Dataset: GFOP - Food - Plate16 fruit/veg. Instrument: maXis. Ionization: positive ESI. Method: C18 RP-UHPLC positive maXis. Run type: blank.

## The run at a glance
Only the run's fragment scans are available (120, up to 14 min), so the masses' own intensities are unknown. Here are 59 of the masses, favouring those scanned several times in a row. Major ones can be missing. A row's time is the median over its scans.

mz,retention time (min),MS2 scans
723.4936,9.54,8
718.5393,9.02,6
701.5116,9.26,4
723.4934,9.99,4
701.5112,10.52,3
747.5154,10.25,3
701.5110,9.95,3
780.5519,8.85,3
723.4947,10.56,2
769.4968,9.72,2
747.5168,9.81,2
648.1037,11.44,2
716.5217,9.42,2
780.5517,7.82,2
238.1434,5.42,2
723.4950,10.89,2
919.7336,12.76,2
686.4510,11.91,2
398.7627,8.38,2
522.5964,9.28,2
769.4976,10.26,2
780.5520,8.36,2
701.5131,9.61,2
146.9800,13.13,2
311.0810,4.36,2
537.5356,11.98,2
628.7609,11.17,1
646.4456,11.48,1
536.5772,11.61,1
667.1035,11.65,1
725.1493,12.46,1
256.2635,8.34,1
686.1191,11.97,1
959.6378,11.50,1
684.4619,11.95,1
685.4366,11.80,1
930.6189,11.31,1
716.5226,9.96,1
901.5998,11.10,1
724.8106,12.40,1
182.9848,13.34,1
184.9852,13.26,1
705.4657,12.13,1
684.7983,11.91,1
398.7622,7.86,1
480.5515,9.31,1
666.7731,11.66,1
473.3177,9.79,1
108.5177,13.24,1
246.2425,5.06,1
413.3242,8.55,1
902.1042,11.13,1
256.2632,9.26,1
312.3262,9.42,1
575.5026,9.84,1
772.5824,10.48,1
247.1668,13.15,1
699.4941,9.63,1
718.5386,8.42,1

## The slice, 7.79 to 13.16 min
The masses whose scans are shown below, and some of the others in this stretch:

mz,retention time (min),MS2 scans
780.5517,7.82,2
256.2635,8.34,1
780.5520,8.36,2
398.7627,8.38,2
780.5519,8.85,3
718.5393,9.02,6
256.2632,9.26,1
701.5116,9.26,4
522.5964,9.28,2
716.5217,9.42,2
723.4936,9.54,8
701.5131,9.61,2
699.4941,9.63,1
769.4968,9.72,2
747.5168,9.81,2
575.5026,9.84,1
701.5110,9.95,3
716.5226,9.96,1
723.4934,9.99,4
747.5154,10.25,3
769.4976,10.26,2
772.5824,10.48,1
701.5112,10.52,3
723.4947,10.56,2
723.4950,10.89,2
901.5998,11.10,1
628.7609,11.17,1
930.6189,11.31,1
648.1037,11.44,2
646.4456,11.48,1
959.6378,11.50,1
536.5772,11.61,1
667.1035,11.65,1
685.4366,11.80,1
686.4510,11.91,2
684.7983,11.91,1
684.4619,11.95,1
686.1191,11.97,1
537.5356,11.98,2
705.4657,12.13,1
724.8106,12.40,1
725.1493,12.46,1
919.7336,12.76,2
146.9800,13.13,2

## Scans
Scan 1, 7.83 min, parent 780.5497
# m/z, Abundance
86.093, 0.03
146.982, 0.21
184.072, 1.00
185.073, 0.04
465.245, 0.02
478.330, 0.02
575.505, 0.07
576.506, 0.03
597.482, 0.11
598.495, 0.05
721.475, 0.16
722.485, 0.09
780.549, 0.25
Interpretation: Best ion formula, uncertain: C42H80NNaO8P+. Likely class: Glycerophospholipids.
Assigned peaks:
  146.982 C2H5NaO4P+
  721.475 C39H71NaO8P+
  780.549 C42H80NNaO8P+ precursor

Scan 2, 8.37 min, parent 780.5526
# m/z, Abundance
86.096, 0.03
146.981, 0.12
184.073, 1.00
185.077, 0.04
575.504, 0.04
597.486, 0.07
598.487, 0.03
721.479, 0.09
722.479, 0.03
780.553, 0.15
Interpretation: Best ion formula, uncertain: C42H80NNaO8P+. Likely class: Glycerophospholipids.
Assigned peaks:
  146.981 C2H5NaO4P+
  721.479 C39H71NaO8P+
  780.553 C42H80NNaO8P+ precursor

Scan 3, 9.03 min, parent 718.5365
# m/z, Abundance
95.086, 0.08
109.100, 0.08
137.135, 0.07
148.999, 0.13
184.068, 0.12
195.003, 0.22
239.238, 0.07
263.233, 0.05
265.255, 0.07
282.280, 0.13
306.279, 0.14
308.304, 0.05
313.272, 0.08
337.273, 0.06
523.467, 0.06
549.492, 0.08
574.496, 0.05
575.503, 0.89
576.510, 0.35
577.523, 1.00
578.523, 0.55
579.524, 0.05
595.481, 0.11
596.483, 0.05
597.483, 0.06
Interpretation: The ion is C39H77NO8P+.

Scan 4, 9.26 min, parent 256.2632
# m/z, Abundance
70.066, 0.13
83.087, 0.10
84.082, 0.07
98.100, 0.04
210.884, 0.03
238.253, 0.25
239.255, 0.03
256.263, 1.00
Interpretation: Best ion formula, uncertain: C16H34NO+. Possibly formed in the source.

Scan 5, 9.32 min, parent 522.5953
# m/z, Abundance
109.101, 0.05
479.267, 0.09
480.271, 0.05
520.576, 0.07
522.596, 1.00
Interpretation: Best ion formula, uncertain: C36H76N+. A better scan would help confirm this.

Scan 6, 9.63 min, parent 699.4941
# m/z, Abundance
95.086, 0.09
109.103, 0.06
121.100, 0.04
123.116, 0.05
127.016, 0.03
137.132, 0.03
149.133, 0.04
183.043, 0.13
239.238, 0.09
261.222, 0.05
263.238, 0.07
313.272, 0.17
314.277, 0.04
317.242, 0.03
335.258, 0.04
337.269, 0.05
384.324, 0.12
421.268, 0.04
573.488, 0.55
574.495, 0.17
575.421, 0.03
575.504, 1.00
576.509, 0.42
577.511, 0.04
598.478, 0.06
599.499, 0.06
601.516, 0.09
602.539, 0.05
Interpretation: [M+H]+ of C39H71O8P; a weak lead is CCC=CCC=CCC=CCCCCCCCC(=O)OC(COC(=O)CCCCCCCCCCCCCCC)COP(=O)(O)OCC or something close to it. Likely class: Glycerophospholipids.
Assigned peaks:
  95.086 C7H11+
  239.238 C16H31O+
  261.222 C18H29O+
  263.238 C18H31O+
  313.272 C19H37O3+
  335.258 C21H35O3+
  573.488 C37H65O4+
  574.495 C37H66O4+•
  575.504 C37H67O4+
  601.516 C39H69O4+

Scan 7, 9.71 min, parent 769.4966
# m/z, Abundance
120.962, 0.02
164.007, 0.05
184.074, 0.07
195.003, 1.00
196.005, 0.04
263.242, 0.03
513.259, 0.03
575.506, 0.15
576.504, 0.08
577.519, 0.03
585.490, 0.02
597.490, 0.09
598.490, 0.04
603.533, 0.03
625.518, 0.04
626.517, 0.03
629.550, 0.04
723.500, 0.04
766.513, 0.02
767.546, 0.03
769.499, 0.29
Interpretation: Ion C40H75NaO10P+, likely [M+Na]+ of C40H75O10P; structure open. Likely class: Glycerophospholipids.
Assigned peaks:
  195.003 C3H9NaO6P+
  575.506 C37H67O4+
  597.490 C39H65O4+
  769.499 C40H75NaO10P+ precursor

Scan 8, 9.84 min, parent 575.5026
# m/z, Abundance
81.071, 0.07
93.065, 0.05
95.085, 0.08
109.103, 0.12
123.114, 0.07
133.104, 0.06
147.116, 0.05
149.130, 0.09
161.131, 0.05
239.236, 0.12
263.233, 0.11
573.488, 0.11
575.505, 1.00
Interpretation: Best ion formula, uncertain: C37H67O4+. A better scan would help confirm this.

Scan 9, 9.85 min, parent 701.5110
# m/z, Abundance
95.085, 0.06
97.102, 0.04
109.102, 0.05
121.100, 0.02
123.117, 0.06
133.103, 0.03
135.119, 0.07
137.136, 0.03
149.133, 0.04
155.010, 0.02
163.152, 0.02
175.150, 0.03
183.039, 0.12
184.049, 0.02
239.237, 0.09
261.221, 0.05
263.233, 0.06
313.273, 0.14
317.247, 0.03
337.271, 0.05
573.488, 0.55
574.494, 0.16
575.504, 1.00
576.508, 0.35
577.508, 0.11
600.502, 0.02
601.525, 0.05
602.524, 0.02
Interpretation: [M+H]+ of C39H73O8P; a weak lead is 1-palmitoyl-2-linoleoyl-glycero-3-phosphoethanol, CCCCCC=CCC=CCCCCCCCC(=O)OC(COC(=O)CCCCCCCCCCCCCCC)COP(=O)(O)OCC or something close to it. Likely class: Glycerophospholipids.
Assigned peaks:
  95.085 C7H11+
  109.102 C8H13+
  123.117 C9H15+
  149.133 C11H17+
  239.237 C16H31O+
  261.221 C18H29O+
  313.273 C19H37O3+
  573.488 C37H65O4+
  575.504 C37H67O4+

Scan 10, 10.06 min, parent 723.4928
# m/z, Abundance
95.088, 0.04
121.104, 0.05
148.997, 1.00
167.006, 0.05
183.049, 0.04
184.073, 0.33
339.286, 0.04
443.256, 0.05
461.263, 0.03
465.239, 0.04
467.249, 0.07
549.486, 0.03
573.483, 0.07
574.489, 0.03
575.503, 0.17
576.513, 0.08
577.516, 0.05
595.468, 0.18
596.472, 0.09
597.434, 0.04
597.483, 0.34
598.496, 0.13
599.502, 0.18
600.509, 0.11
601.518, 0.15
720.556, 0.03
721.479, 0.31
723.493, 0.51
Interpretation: This mass peaks at the same time as that of scan 9, and together they fit one molecule, C39H73O8P, as [M+H]+ there and [M+Na]+ here. Without that clue: Tentative formulas, best first: C36H72N2O10P+, score 0.16. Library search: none.

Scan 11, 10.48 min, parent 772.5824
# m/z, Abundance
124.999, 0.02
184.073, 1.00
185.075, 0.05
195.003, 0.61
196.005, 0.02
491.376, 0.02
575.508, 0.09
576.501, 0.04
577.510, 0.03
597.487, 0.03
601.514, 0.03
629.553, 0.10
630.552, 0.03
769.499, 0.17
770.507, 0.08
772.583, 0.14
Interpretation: Best ion formula, uncertain: C43H83NO8P+.
Assigned peaks:
  184.073 C5H15NO4P+
  629.553 C41H73O4+
  772.583 C43H83NO8P+ precursor

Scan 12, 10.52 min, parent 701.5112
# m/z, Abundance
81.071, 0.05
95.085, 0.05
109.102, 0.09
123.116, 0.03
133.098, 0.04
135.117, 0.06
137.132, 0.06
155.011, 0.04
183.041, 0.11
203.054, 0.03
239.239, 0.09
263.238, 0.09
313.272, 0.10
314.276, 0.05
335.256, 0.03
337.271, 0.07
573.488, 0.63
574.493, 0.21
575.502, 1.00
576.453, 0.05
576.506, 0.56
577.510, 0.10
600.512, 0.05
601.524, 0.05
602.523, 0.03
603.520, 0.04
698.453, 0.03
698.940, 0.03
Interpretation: [M+H]+ of C39H73O8P; a weak lead is 1-palmitoyl-2-linoleoyl-glycero-3-phosphoethanol, CCCCCC=CCC=CCCCCCCCC(=O)OC(COC(=O)CCCCCCCCCCCCCCC)COP(=O)(O)OCC or something close to it. Likely class: Glycerophospholipids.
Assigned peaks:
  95.085 C7H11+
  109.102 C8H13+
  135.117 C10H15+
  137.132 C10H17+
  183.041 C5H12O5P+
  313.272 C19H37O3+
  573.488 C37H65O4+
  575.502 C37H67O4+

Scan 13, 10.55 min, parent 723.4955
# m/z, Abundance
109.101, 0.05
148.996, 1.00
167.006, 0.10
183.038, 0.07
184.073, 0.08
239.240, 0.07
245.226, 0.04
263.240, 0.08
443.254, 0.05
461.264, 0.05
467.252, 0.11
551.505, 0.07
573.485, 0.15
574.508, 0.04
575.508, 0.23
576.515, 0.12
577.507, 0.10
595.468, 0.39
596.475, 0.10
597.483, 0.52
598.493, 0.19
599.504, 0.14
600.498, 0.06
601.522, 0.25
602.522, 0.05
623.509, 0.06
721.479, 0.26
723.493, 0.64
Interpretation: Elutes with scan 12, and together they fit one molecule, C39H73O8P, as [M+H]+ there and [M+Na]+ here. Without that clue: [M+Na]+ of C39H73O8P; a weak lead is CCCCCC=CCC=CCCCCCCCC(=O)OCC(COP(=O)(O)OCC)OC(=O)CCCCCCCCCCCCCCC or something close to it. This ion alone may not settle the call.
Assigned peaks:
  109.101 C8H13+
  148.996 C2H7NaO4P+
  245.226 C18H29+
  467.252 C23H41NaO6P+
  551.505 C35H67O4+
  598.493 C37H67NaO4+•
  599.504 C37H68NaO4+
  723.493 C39H73NaO8P+ precursor

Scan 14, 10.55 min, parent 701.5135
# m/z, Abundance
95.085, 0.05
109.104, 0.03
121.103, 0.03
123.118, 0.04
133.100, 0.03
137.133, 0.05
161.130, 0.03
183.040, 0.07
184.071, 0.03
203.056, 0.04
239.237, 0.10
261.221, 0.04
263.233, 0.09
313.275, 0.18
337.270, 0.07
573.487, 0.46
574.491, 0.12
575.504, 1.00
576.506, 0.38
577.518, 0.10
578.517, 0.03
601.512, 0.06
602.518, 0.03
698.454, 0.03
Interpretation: [M+H]+ of C39H73O8P; a weak lead is 1-palmitoyl-2-linoleoyl-glycero-3-phosphoethanol, CCCCCC=CCC=CCCCCCCCC(=O)OC(COC(=O)CCCCCCCCCCCCCCC)COP(=O)(O)OCC or something close to it. Likely class: Glycerophospholipids.
Assigned peaks:
  95.085 C7H11+
  137.133 C10H17+
  239.237 C16H31O+
  261.221 C18H29O+
  313.275 C19H37O3+
  573.487 C37H65O4+
  575.504 C37H67O4+
  577.518 C37H69O4+

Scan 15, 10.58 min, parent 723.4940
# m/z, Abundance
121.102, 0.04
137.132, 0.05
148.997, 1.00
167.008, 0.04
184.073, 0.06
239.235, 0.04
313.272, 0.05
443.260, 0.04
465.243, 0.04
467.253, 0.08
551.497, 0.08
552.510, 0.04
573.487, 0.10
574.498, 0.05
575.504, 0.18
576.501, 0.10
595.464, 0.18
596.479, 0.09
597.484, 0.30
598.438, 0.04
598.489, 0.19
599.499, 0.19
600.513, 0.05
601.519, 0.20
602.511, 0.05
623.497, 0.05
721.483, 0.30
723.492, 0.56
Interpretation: Elutes with scan 12, and together they fit one molecule, C39H73O8P, as [M+H]+ there and [M+Na]+ here. Without that clue: [M+Na]+ of C39H73O8P; a weak lead is CCCCCC=CCC=CCCCCCCCC(=O)OCC(COP(=O)(O)OCC)OC(=O)CCCCCCCCCCCCCCC or something close to it. This ion alone may not settle the call.
Assigned peaks:
  137.132 C10H17+
  148.997 C2H7NaO4P+
  167.008 C2H9NaO5P+
  467.253 C23H41NaO6P+
  575.504 C37H67O4+
  599.499 C37H68NaO4+
  601.519 C37H70NaO4+
  723.492 C39H73NaO8P+ precursor

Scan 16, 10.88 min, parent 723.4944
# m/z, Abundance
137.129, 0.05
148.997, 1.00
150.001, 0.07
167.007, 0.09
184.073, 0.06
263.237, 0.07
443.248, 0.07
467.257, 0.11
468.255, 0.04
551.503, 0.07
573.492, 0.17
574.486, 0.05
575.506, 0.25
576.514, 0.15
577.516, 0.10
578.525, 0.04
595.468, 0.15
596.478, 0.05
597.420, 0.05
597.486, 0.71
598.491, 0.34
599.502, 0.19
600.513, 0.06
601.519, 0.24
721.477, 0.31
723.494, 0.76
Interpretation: [M+Na]+ of C39H73O8P; a weak lead is CCCCCC=CCC=CCCCCCCCC(=O)OCC(COP(=O)(O)OCC)OC(=O)CCCCCCCCCCCCCCC or something close to it. Likely class: Glycerophospholipids.
Assigned peaks:
  148.997 C2H7NaO4P+
  263.237 C18H31O+
  575.506 C37H67O4+
  576.514 C37H68O4+•
  599.502 C37H68NaO4+
  601.519 C37H70NaO4+
  723.494 C39H73NaO8P+ precursor

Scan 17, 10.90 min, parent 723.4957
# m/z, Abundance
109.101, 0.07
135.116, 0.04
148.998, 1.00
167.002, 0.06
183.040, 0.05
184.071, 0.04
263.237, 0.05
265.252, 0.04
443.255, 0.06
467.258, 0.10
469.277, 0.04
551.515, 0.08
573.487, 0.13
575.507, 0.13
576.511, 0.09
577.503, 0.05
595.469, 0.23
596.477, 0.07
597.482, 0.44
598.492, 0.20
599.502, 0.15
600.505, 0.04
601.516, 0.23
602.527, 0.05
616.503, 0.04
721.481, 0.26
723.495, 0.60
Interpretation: Best ion formula, uncertain: C41H72O8P+. A better scan would help confirm this.

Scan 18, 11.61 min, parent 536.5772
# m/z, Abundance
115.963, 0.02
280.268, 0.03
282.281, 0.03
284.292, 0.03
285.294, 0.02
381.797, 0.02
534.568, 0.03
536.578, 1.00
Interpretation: Best ion formula, uncertain: C36H74NO+. A better scan would help confirm this.

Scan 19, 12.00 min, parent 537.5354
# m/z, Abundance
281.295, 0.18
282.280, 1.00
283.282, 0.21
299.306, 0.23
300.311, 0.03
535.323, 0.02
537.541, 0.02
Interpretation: [M+H]+ of C34H68N2O2; a weak lead is N-[2-(hexadecanoylamino)ethyl]hexadecanamide, CCCCCCCCCCCCCCCC(=O)NCCNC(=O)CCCCCCCCCCCCCCC or something close to it.
Assigned peaks:
  281.295 C18H37N2+
  282.280 C18H36NO+
  299.306 C18H39N2O+
  537.541 C34H69N2O2+ precursor

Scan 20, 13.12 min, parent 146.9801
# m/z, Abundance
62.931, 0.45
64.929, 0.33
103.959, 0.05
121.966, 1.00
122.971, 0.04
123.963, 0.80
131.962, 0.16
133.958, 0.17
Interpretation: Reads as inorganic or metal-containing ion.

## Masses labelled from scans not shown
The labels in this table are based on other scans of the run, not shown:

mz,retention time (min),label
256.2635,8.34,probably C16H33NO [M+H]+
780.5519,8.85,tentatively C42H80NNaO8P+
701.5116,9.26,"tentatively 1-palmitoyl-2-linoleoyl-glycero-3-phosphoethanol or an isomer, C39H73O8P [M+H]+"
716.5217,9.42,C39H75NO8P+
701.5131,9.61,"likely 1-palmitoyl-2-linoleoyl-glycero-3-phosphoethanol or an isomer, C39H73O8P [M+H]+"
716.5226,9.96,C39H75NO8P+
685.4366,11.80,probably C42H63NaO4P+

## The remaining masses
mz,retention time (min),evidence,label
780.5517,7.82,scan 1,tentatively C42H80NNaO8P+
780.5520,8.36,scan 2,tentatively C42H80NNaO8P+
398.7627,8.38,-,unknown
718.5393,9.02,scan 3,probably C39H77NO8P+
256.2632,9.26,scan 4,tentatively C16H34NO+
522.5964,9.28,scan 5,tentatively C36H76N+
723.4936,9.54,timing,probably [M+Na]+ of the molecule that gives 701.5131 (C39H73O8P)
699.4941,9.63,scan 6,"tentatively CCC=CCC=CCC=CCCCCCCCC(=O)OC(COC(=O)CCCCCCCCCCCCCCC)COP(=O)(O)OCC or an isomer, C39H71O8P [M+H]+"
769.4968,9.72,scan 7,probably C40H75O10P [M+Na]+
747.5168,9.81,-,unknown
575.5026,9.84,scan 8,tentatively C37H67O4+
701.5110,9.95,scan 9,"tentatively 1-palmitoyl-2-linoleoyl-glycero-3-phosphoethanol or an isomer, C39H73O8P [M+H]+"
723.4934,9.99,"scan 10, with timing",probably [M+Na]+ of the molecule that gives 701.5110 (C39H73O8P)
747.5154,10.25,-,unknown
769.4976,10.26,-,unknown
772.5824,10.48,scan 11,tentatively C43H83NO8P+
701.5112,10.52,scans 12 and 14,"tentatively 1-palmitoyl-2-linoleoyl-glycero-3-phosphoethanol or an isomer, C39H73O8P [M+H]+"
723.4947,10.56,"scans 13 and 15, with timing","tentatively CCCCCC=CCC=CCCCCCCCC(=O)OCC(COP(=O)(O)OCC)OC(=O)CCCCCCCCCCCCCCC or an isomer, C39H73O8P [M+Na]+, though it may just be [M+Na]+ of the molecule that gives 701.5112 (C39H73O8P)"
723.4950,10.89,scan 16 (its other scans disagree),"tentatively CCCCCC=CCC=CCCCCCCCC(=O)OCC(COP(=O)(O)OCC)OC(=O)CCCCCCCCCCCCCCC or an isomer, C39H73O8P [M+Na]+"
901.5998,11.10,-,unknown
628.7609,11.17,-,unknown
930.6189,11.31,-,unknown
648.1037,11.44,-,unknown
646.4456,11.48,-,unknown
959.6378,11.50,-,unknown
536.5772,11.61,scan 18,tentatively C36H74NO+
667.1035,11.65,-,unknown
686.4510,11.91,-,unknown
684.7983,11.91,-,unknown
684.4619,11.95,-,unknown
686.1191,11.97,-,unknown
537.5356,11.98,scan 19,"tentatively N-[2-(hexadecanoylamino)ethyl]hexadecanamide or an isomer, C34H68N2O2 [M+H]+, usually a lab contaminant"
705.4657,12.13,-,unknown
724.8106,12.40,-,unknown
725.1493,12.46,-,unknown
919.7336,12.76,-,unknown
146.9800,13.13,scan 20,probably an inorganic or metal-containing ion

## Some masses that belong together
- At 9.61 min, 2 masses probably come from one molecule, likely 1-palmitoyl-2-linoleoyl-glycero-3-phosphoethanol or an isomer (C39H73O8P): 701.5131 [M+H]+ and 723.4936 [M+Na]+.
- At 9.95 min, 2 masses probably come from one molecule, tentatively 1-palmitoyl-2-linoleoyl-glycero-3-phosphoethanol or an isomer (C39H73O8P): 701.5110 [M+H]+ and 723.4934 [M+Na]+.